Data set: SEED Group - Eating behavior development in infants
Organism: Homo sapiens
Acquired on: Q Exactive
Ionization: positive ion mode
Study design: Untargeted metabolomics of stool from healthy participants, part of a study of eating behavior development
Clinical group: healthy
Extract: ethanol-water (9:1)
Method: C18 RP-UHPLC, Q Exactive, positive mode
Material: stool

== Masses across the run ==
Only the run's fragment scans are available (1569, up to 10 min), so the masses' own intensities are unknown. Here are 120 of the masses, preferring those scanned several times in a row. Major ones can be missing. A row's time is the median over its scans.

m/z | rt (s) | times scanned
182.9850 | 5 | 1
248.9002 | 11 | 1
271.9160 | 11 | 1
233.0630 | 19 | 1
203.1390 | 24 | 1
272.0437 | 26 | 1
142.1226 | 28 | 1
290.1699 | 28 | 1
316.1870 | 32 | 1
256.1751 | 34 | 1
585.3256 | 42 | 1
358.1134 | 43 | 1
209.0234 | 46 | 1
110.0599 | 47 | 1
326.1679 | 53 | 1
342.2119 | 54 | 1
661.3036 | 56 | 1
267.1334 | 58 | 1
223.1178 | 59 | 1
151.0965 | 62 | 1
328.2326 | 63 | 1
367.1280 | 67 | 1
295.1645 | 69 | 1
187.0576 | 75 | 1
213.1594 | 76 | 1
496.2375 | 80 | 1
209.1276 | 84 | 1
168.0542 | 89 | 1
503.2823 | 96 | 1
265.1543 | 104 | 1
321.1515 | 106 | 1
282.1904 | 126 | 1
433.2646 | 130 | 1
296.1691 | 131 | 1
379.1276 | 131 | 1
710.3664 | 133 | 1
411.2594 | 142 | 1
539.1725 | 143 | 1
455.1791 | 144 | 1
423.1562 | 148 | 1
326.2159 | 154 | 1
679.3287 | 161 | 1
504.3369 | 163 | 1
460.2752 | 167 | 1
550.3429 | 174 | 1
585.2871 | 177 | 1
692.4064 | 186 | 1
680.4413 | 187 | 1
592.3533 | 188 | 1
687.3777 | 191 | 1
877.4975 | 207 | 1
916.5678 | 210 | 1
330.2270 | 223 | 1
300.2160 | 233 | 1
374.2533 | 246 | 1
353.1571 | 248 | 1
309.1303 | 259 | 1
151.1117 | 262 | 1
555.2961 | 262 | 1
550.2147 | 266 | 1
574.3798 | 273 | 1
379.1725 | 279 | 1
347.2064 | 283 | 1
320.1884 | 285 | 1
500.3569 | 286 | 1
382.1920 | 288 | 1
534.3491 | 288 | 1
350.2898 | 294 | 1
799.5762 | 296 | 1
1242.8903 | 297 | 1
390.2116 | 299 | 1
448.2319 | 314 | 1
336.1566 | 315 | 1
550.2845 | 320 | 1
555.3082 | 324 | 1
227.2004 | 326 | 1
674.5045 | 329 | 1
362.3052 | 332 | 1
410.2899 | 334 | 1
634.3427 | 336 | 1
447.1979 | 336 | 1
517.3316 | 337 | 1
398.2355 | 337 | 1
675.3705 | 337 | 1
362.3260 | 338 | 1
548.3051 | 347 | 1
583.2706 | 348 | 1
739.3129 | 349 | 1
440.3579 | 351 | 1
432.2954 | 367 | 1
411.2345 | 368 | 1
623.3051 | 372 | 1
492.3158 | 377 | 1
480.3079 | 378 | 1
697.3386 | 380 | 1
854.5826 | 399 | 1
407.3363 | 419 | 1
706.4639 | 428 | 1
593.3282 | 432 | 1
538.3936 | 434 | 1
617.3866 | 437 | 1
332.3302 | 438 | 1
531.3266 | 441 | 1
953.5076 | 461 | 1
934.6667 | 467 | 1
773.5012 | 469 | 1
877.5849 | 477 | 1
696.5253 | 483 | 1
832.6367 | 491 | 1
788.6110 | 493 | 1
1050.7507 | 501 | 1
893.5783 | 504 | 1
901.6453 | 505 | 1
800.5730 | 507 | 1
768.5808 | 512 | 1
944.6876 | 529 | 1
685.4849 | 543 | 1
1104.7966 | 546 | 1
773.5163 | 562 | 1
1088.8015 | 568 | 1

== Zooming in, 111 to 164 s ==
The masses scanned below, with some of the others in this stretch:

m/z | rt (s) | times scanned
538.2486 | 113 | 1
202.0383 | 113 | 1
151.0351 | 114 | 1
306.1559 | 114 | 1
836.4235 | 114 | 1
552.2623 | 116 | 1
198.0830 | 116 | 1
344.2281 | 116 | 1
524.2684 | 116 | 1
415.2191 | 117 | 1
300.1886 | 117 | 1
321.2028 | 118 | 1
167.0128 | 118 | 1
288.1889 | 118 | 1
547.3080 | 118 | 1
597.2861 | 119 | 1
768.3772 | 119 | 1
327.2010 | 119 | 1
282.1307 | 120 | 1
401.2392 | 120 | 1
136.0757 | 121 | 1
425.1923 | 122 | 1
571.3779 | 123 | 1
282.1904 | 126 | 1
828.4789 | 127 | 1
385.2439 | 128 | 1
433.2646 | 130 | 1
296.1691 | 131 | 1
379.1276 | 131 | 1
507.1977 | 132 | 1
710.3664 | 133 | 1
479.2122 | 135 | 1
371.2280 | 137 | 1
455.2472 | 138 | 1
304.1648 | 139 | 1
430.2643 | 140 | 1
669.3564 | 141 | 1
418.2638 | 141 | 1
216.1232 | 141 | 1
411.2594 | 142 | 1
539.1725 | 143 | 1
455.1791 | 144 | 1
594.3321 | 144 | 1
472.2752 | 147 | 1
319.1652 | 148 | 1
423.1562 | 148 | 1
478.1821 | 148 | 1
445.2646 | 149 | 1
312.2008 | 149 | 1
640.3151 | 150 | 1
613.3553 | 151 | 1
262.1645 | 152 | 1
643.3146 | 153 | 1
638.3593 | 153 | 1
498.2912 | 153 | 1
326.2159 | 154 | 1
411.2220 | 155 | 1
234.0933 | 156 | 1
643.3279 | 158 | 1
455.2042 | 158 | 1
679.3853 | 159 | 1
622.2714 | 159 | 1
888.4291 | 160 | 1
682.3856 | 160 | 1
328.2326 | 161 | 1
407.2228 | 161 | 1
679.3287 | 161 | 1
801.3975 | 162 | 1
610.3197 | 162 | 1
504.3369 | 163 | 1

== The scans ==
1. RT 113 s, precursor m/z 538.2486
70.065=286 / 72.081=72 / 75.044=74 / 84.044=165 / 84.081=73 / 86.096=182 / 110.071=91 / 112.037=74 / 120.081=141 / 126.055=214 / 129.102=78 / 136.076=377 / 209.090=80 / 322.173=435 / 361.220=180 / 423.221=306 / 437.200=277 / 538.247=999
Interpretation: Ion C22H37N5NaO9+, likely [M+Na]+ of C22H37N5O9; structure open. Confidence 0.85. Class: Polypeptides. This ion alone may not settle the call.
Annotated peaks:
538.247 = precursor
437.200 = C18H30N4NaO7+ (loss of C4H7NO2)
423.221 = C18H32N4NaO6+ (loss of C4H5NO3)
209.090 = C8H14N2NaO3+
136.076 = C8H10NO+
129.102 = C6H13N2O+
126.055 = C6H8NO2+
120.081 = C8H10N+
112.037 = C3H7NNaO2+
110.071 = C5H8N3+
86.096 = C5H12N+
84.081 = C5H10N+
84.044 = C4H6NO+
75.044 = C3H7O2+
72.081 = C4H10N+
70.065 = C4H8N+

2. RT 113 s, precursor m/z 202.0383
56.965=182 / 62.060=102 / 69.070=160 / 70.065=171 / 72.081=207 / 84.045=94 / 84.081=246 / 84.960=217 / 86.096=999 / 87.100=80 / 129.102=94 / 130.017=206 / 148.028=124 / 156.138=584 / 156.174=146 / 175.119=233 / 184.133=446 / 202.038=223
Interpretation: Small ions: 84.045 C4H6NO+, 70.065 C4H8N+, 69.070 C5H9+, 62.060 C2H8NO+. Often a marker: 70.065 (proline immonium); isomers are possible.

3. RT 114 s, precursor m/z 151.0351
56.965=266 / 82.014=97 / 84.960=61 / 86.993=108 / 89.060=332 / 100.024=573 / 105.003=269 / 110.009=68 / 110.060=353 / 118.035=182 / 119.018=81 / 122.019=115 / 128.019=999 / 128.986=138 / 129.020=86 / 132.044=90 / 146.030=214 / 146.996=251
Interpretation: Likely magnesium adduct ion: MgC5H7N2O2+. A better scan would help confirm this. Confidence 0.77.

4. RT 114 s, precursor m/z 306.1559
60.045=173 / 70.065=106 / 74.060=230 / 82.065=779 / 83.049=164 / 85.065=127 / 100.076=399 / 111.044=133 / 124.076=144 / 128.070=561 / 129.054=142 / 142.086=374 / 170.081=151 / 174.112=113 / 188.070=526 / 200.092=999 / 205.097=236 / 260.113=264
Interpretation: Ion C13H24NO7+, likely [M+H]+ of C13H23NO7; structure open. Confidence 0.82.
Annotated peaks:
260.113 = C11H18NO6+ (loss of C2H6O)
200.092 = C9H14NO4+ (loss of C4H10O3)
188.070 = C11H10NO2+
174.112 = C8H16NO3+ (loss of C5H8O4)
170.081 = C8H12NO3+ (loss of C5H12O4)
142.086 = C7H12NO2+ (loss of C6H12O5)
129.054 = C6H9O3+ (loss of C7H15NO4)
128.070 = C6H10NO2+ (loss of C7H14O5)
124.076 = C7H10NO+ (loss of C6H14O6)
111.044 = C6H7O2+ (loss of C7H17NO5)
100.076 = C5H10NO+
85.065 = C5H9O+
83.049 = C5H7O+
82.065 = C5H8N+
74.060 = C3H8NO+
70.065 = C4H8N+
60.045 = C2H6NO+

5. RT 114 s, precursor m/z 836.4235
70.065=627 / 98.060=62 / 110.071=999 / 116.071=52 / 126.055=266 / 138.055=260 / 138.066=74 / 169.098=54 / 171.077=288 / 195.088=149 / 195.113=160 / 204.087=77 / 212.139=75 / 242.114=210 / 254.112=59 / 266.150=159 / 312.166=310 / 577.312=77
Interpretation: Small ions: 171.077 C7H11N2O3+, 138.066 C6H8N3O+, 138.055 C7H8NO2+, 126.055 C6H8NO2+, 116.071 C5H10NO2+, 110.071 C5H8N3+, 98.060 C5H8NO+, 70.065 C4H8N+. Often a marker: 110.071 (histidine immonium), 70.065 (proline immonium); isomers are possible.

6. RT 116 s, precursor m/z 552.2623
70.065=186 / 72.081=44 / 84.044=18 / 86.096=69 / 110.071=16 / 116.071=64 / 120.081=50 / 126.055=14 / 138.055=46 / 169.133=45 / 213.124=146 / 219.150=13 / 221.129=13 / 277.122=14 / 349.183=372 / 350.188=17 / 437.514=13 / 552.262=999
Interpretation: Mass differences fit C8H13NO5 to 349.183. Small ions: 169.133 C9H17N2O+, 138.055 C7H8NO2+, 120.081 C8H10N+, 116.071 C5H10NO2+, 86.096 C5H12N+, 72.081 C4H10N+, 70.065 C4H8N+. Often a marker: 86.096 (leucine or isoleucine immonium), 70.065 (proline immonium); isomers are possible.

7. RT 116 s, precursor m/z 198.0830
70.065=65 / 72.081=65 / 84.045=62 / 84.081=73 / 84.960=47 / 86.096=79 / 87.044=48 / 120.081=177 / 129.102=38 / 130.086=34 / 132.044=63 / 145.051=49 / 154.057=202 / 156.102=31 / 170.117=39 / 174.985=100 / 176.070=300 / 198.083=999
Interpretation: Small ions: 130.086 C6H12NO2+, 129.102 C6H13N2O+, 120.081 C8H10N+, 87.044 C4H7O2+. Often a marker: 120.081 (phenylalanine immonium); isomers are possible.

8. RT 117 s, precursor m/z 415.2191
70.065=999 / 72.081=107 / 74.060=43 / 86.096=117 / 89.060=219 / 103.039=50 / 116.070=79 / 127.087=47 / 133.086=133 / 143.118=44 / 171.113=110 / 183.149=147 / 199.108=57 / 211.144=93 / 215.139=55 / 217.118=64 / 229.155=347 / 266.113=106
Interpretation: Ion formula probably C18H31N4O7+. A better scan would help confirm this. Confidence 0.66.
Annotated peaks:
266.113 = C12H16N3O4+ (loss of C6H15NO3)
229.155 = C11H21N2O3+ (loss of C7H10N2O4)
217.118 = C9H17N2O4+ (loss of C9H14N2O3)
215.139 = C10H19N2O3+
211.144 = C11H19N2O2+
199.108 = C9H15N2O3+
183.149 = C10H19N2O+
171.113 = C8H15N2O2+
143.118 = C7H15N2O+
127.087 = C6H11N2O+
116.070 = C5H10NO2+
103.039 = C4H7O3+
89.060 = C4H9O2+
86.096 = C5H12N+
74.060 = C3H8NO+
72.081 = C4H10N+
70.065 = C4H8N+

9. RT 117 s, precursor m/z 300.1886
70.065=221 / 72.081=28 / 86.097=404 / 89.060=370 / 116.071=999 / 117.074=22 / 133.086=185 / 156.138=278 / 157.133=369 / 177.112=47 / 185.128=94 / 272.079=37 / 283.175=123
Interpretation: Small ions: 157.133 C8H17N2O+, 156.138 C9H18NO+, 116.071 C5H10NO2+, 89.060 C4H9O2+, 86.097 C5H12N+, 70.065 C4H8N+. Often a marker: 89.060 (polyethylene glycol unit), 86.097 (leucine or isoleucine immonium), 70.065 (proline immonium); isomers are possible.

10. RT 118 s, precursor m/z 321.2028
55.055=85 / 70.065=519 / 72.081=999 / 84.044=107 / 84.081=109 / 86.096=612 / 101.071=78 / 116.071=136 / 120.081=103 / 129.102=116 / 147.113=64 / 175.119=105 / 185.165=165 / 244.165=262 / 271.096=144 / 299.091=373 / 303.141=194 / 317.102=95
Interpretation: Small ions: 147.113 C6H15N2O2+, 129.102 C6H13N2O+, 120.081 C8H10N+, 116.071 C5H10NO2+, 101.071 C4H9N2O+, 86.096 C5H12N+, 84.081 C5H10N+, 84.044 C4H6NO+, 72.081 C4H10N+, 70.065 C4H8N+, 55.055 C4H7+. Often a marker: 86.096 (leucine or isoleucine immonium), 70.065 (proline immonium); isomers are possible.

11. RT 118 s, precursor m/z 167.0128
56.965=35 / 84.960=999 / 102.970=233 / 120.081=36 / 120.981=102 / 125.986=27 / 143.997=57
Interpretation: Likely inorganic or metal-containing ion. Confidence 0.80.

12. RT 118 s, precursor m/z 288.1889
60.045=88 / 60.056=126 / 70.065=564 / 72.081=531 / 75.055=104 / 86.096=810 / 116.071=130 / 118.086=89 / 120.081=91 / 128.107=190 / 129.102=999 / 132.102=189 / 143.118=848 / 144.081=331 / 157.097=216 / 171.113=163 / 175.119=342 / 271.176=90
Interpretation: Small ions: 132.102 C6H14NO2+, 118.086 C5H12NO2+, 86.096 C5H12N+, 75.055 C2H7N2O+, 72.081 C4H10N+, 70.065 C4H8N+, 60.045 C2H6NO+. Often a marker: 86.096 (leucine or isoleucine immonium), 70.065 (proline immonium); isomers are possible.

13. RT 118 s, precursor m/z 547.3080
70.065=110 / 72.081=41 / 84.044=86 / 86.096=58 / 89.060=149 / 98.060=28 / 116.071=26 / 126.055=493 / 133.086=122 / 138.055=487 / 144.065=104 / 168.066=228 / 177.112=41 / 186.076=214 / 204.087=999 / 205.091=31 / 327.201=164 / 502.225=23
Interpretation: Small ions: 168.066 C8H10NO3+, 144.065 C6H10NO3+, 138.055 C7H8NO2+, 126.055 C6H8NO2+, 89.060 C4H9O2+, 86.096 C5H12N+, 84.044 C4H6NO+, 70.065 C4H8N+.

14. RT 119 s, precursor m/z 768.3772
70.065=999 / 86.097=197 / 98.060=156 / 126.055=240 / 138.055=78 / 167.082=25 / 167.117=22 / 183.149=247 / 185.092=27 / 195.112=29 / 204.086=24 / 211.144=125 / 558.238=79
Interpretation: Small ions: 138.055 C7H8NO2+, 126.055 C6H8NO2+, 98.060 C5H8NO+, 86.097 C5H12N+, 70.065 C4H8N+. Often a marker: 86.097 (leucine or isoleucine immonium), 70.065 (proline immonium); isomers are possible.

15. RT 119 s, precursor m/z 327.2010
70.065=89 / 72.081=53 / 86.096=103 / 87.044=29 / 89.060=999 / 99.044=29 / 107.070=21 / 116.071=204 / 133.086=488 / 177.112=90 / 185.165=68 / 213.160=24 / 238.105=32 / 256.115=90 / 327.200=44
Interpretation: Small ions: 116.071 C5H10NO2+, 89.060 C4H9O2+, 86.096 C5H12N+, 72.081 C4H10N+, 70.065 C4H8N+. Often a marker: 89.060 (polyethylene glycol unit); isomers are possible.

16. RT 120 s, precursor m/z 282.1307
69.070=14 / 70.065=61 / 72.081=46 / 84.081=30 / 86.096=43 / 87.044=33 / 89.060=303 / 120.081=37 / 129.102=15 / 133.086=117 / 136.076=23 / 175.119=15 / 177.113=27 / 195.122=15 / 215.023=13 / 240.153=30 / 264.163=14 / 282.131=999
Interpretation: Small ions: 120.081 C8H10N+, 89.060 C4H9O2+, 87.044 C4H7O2+, 86.096 C5H12N+, 84.081 C5H10N+, 72.081 C4H10N+, 70.065 C4H8N+. Often a marker: 89.060 (polyethylene glycol unit), 70.065 (proline immonium); isomers are possible. Candidate ion formulas, none certain: C12H21NNaO5+, score 0.09.

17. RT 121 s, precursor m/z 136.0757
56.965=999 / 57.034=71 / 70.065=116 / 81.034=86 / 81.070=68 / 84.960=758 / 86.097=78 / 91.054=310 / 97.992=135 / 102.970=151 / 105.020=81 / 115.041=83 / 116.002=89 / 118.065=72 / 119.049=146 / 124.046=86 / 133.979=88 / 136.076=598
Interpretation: Ion formula C8H10NO+; adduct and structure open.

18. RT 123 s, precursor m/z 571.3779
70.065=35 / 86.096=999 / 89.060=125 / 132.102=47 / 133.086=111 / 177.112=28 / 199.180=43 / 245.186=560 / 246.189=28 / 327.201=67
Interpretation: Small ions: 89.060 C4H9O2+, 86.096 C5H12N+. Often a marker: 86.096 (leucine or isoleucine immonium); isomers are possible.

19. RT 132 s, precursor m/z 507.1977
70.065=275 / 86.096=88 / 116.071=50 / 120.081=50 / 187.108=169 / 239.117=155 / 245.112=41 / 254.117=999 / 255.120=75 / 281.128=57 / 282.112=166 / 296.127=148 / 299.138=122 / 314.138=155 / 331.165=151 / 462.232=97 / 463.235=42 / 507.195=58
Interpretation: Mass differences fit C6H8O6 to 331.165. Small ions: 116.071 C5H10NO2+, 86.096 C5H12N+, 70.065 C4H8N+. Often a marker: 70.065 (proline immonium); isomers are possible. Candidate ion formulas, none certain: C24H31N2O10+, score 0.10; C25H35N2O5S2+, score 0.10.

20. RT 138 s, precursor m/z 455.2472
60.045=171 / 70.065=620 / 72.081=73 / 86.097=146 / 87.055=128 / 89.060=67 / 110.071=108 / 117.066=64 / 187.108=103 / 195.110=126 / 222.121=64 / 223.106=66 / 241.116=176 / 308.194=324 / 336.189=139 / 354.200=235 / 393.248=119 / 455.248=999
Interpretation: Ion C19H36N4NaO7+, likely [M+Na]+ of C19H36N4O7; structure open. This ion alone may not settle the call. Confidence 0.87.
Annotated peaks:
455.248 = precursor
393.248 = C18H34N4NaO4+ (loss of CH2O3)
354.200 = C15H29N3NaO5+ (loss of C4H7NO2)
336.189 = C15H27N3NaO4+ (loss of C4H9NO3)
308.194 = C14H27N3NaO3+ (loss of C5H9NO4)
241.116 = C9H18N2NaO4+
223.106 = C9H16N2NaO3+
222.121 = C9H17N3NaO2+
195.110 = C8H16N2NaO2+
187.108 = C8H15N2O3+
117.066 = C4H9N2O2+
110.071 = C5H8N3+
89.060 = C4H9O2+
87.055 = C3H7N2O+
86.097 = C5H12N+
72.081 = C4H10N+
70.065 = C4H8N+
60.045 = C2H6NO+

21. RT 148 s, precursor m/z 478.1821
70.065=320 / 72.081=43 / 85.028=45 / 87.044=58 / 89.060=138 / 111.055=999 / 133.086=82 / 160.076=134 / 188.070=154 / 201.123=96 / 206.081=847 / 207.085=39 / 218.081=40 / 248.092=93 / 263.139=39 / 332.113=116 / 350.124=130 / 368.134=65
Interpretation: Small ions: 111.055 C5H7N2O+, 89.060 C4H9O2+, 87.044 C4H7O2+, 70.065 C4H8N+. Often a marker: 70.065 (proline immonium); isomers are possible. Candidate ion formulas, none certain: C22H28N3O9+, score 0.25.

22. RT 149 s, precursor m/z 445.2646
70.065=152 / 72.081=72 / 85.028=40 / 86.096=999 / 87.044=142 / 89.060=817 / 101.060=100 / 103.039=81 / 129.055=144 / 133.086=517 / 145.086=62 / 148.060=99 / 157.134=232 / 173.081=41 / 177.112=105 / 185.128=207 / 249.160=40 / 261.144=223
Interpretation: Ion C20H37N4O7+, likely [M+H]+ of C20H36N4O7; structure open. A better scan would help confirm this. Confidence 0.76.
Annotated peaks:
261.144 = C11H21N2O5+ (loss of C9H16N2O2)
249.160 = C14H21N2O2+ (loss of C6H16N2O5)
185.128 = C9H17N2O2+
177.112 = C8H17O4+
173.081 = C8H13O4+
157.134 = C8H17N2O+
148.060 = C5H10NO4+
145.086 = C7H13O3+
129.055 = C6H9O3+
103.039 = C4H7O3+
101.060 = C5H9O2+
89.060 = C4H9O2+
87.044 = C4H7O2+
86.096 = C5H12N+
85.028 = C4H5O2+
72.081 = C4H10N+
70.065 = C4H8N+

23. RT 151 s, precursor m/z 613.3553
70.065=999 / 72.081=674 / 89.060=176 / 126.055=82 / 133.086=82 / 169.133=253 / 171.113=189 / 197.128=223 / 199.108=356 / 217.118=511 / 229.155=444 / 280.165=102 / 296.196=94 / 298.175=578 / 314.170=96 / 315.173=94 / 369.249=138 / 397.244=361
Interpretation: Ion formula probably C28H49N6O9+. Confidence 0.61.
Annotated peaks:
315.173 = C23H23O+
314.170 = C14H24N3O5+
298.175 = C14H24N3O4+
296.196 = C15H26N3O3+
280.165 = C14H22N3O3+
229.155 = C11H21N2O3+
217.118 = C9H17N2O4+
199.108 = C9H15N2O3+
197.128 = C10H17N2O2+
171.113 = C8H15N2O2+
169.133 = C9H17N2O+
126.055 = C6H8NO2+
89.060 = C4H9O2+
72.081 = C4H10N+
70.065 = C4H8N+

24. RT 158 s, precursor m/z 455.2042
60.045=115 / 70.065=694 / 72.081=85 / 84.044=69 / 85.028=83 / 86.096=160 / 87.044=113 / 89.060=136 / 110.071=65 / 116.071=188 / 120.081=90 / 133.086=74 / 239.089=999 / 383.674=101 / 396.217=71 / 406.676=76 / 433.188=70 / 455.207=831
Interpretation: Small ions: 120.081 C8H10N+, 116.071 C5H10NO2+, 110.071 C5H8N3+, 89.060 C4H9O2+, 87.044 C4H7O2+, 86.096 C5H12N+, 85.028 C4H5O2+, 84.044 C4H6NO+, 72.081 C4H10N+, 70.065 C4H8N+, 60.045 C2H6NO+. Often a marker: 86.096 (leucine or isoleucine immonium), 70.065 (proline immonium); isomers are possible.

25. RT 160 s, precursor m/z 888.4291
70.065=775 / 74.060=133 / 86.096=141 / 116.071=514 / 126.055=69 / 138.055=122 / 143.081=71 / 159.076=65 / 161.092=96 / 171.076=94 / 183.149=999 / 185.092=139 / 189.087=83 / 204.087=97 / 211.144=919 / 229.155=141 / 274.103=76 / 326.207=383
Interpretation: Small ions: 171.076 C7H11N2O3+, 161.092 C6H13N2O3+, 159.076 C6H11N2O3+, 143.081 C6H11N2O2+, 138.055 C7H8NO2+, 126.055 C6H8NO2+, 116.071 C5H10NO2+, 86.096 C5H12N+, 74.060 C3H8NO+, 70.065 C4H8N+. Often a marker: 70.065 (proline immonium); isomers are possible.

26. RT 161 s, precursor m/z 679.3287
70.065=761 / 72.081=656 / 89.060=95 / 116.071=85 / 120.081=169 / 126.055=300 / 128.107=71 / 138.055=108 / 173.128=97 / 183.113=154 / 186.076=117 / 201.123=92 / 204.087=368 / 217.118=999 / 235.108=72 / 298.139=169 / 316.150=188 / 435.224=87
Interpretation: Small ions: 173.128 C8H17N2O2+, 138.055 C7H8NO2+, 128.107 C7H14NO+, 126.055 C6H8NO2+, 120.081 C8H10N+, 116.071 C5H10NO2+, 89.060 C4H9O2+, 72.081 C4H10N+, 70.065 C4H8N+. Often a marker: 120.081 (phenylalanine immonium), 70.065 (proline immonium); isomers are possible.

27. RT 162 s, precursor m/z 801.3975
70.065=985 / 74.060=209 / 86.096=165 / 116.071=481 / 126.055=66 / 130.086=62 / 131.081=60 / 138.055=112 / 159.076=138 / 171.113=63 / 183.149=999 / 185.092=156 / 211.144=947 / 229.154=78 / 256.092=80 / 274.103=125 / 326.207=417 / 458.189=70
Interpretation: Small ions: 171.113 C8H15N2O2+, 159.076 C6H11N2O3+, 138.055 C7H8NO2+, 131.081 C5H11N2O2+, 130.086 C6H12NO2+, 126.055 C6H8NO2+, 116.071 C5H10NO2+, 86.096 C5H12N+, 74.060 C3H8NO+, 70.065 C4H8N+. Often a marker: 86.096 (leucine or isoleucine immonium), 70.065 (proline immonium); isomers are possible.

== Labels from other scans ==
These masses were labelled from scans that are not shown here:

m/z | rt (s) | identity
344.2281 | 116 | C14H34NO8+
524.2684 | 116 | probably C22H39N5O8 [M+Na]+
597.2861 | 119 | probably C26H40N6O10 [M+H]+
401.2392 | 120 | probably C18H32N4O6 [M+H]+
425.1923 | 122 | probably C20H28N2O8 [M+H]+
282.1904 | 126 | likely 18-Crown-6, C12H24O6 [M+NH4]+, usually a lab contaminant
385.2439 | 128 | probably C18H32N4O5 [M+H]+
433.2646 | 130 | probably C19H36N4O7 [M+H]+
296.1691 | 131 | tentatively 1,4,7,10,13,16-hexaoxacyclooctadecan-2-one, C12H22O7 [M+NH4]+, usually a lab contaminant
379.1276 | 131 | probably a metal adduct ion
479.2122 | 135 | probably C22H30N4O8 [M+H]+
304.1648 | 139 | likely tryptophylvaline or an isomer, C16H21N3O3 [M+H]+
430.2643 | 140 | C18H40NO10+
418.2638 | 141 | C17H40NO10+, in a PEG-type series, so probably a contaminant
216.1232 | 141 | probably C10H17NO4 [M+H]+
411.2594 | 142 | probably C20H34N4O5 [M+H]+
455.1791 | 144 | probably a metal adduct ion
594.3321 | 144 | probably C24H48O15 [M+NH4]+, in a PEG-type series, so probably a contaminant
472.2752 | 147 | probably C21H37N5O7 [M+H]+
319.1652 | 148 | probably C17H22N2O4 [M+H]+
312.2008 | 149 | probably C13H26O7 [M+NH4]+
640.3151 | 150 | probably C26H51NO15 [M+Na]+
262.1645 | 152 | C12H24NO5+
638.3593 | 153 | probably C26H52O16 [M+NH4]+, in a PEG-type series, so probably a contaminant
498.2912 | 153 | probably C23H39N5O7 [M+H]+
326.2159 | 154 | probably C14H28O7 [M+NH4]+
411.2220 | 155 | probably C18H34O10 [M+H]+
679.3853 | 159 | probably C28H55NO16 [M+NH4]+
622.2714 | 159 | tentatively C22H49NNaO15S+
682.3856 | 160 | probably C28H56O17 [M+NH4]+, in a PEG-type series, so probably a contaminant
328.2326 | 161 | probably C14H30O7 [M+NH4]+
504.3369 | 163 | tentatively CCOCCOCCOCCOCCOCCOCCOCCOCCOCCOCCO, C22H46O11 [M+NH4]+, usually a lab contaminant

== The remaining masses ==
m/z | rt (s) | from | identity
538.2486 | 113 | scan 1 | probably C22H37N5O9 [M+Na]+
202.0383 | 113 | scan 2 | unassigned
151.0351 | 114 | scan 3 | probably a magnesium adduct ion
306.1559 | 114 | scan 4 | probably C13H23NO7 [M+H]+
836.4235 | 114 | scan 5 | unassigned
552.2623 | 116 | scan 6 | unassigned
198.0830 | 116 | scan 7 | unassigned
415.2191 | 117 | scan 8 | tentatively C18H31N4O7+
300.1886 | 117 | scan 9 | unassigned
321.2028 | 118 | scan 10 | unassigned
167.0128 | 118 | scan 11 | probably an inorganic or metal-containing ion
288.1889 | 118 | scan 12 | unassigned
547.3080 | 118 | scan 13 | unassigned
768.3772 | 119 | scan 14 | unassigned
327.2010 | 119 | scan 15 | unassigned
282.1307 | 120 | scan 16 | unassigned
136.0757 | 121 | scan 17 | probably C8H10NO+
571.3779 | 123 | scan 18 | unassigned
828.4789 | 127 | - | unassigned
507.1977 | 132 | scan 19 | unassigned
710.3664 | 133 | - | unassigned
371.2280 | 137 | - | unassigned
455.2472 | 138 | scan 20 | probably C19H36N4O7 [M+Na]+
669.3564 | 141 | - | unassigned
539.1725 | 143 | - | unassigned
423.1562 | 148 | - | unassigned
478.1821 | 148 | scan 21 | unassigned
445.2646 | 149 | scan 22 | probably C20H36N4O7 [M+H]+
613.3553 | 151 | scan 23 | tentatively C28H49N6O9+
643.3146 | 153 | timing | probably [M+Na]+ of the molecule that gives 638.3593 (C26H52O16), in a PEG-type series, so probably a contaminant
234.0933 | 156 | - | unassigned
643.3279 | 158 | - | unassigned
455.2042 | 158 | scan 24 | unassigned
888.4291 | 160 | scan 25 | unassigned
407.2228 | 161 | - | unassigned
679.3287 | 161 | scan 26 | unassigned
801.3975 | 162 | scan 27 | unassigned
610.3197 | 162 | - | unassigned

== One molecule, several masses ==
- At 153 s, 2 masses probably come from one molecule, C26H52O16, in a PEG-type series, so probably a contaminant: 638.3593 [M+NH4]+ and 643.3146 [M+Na]+.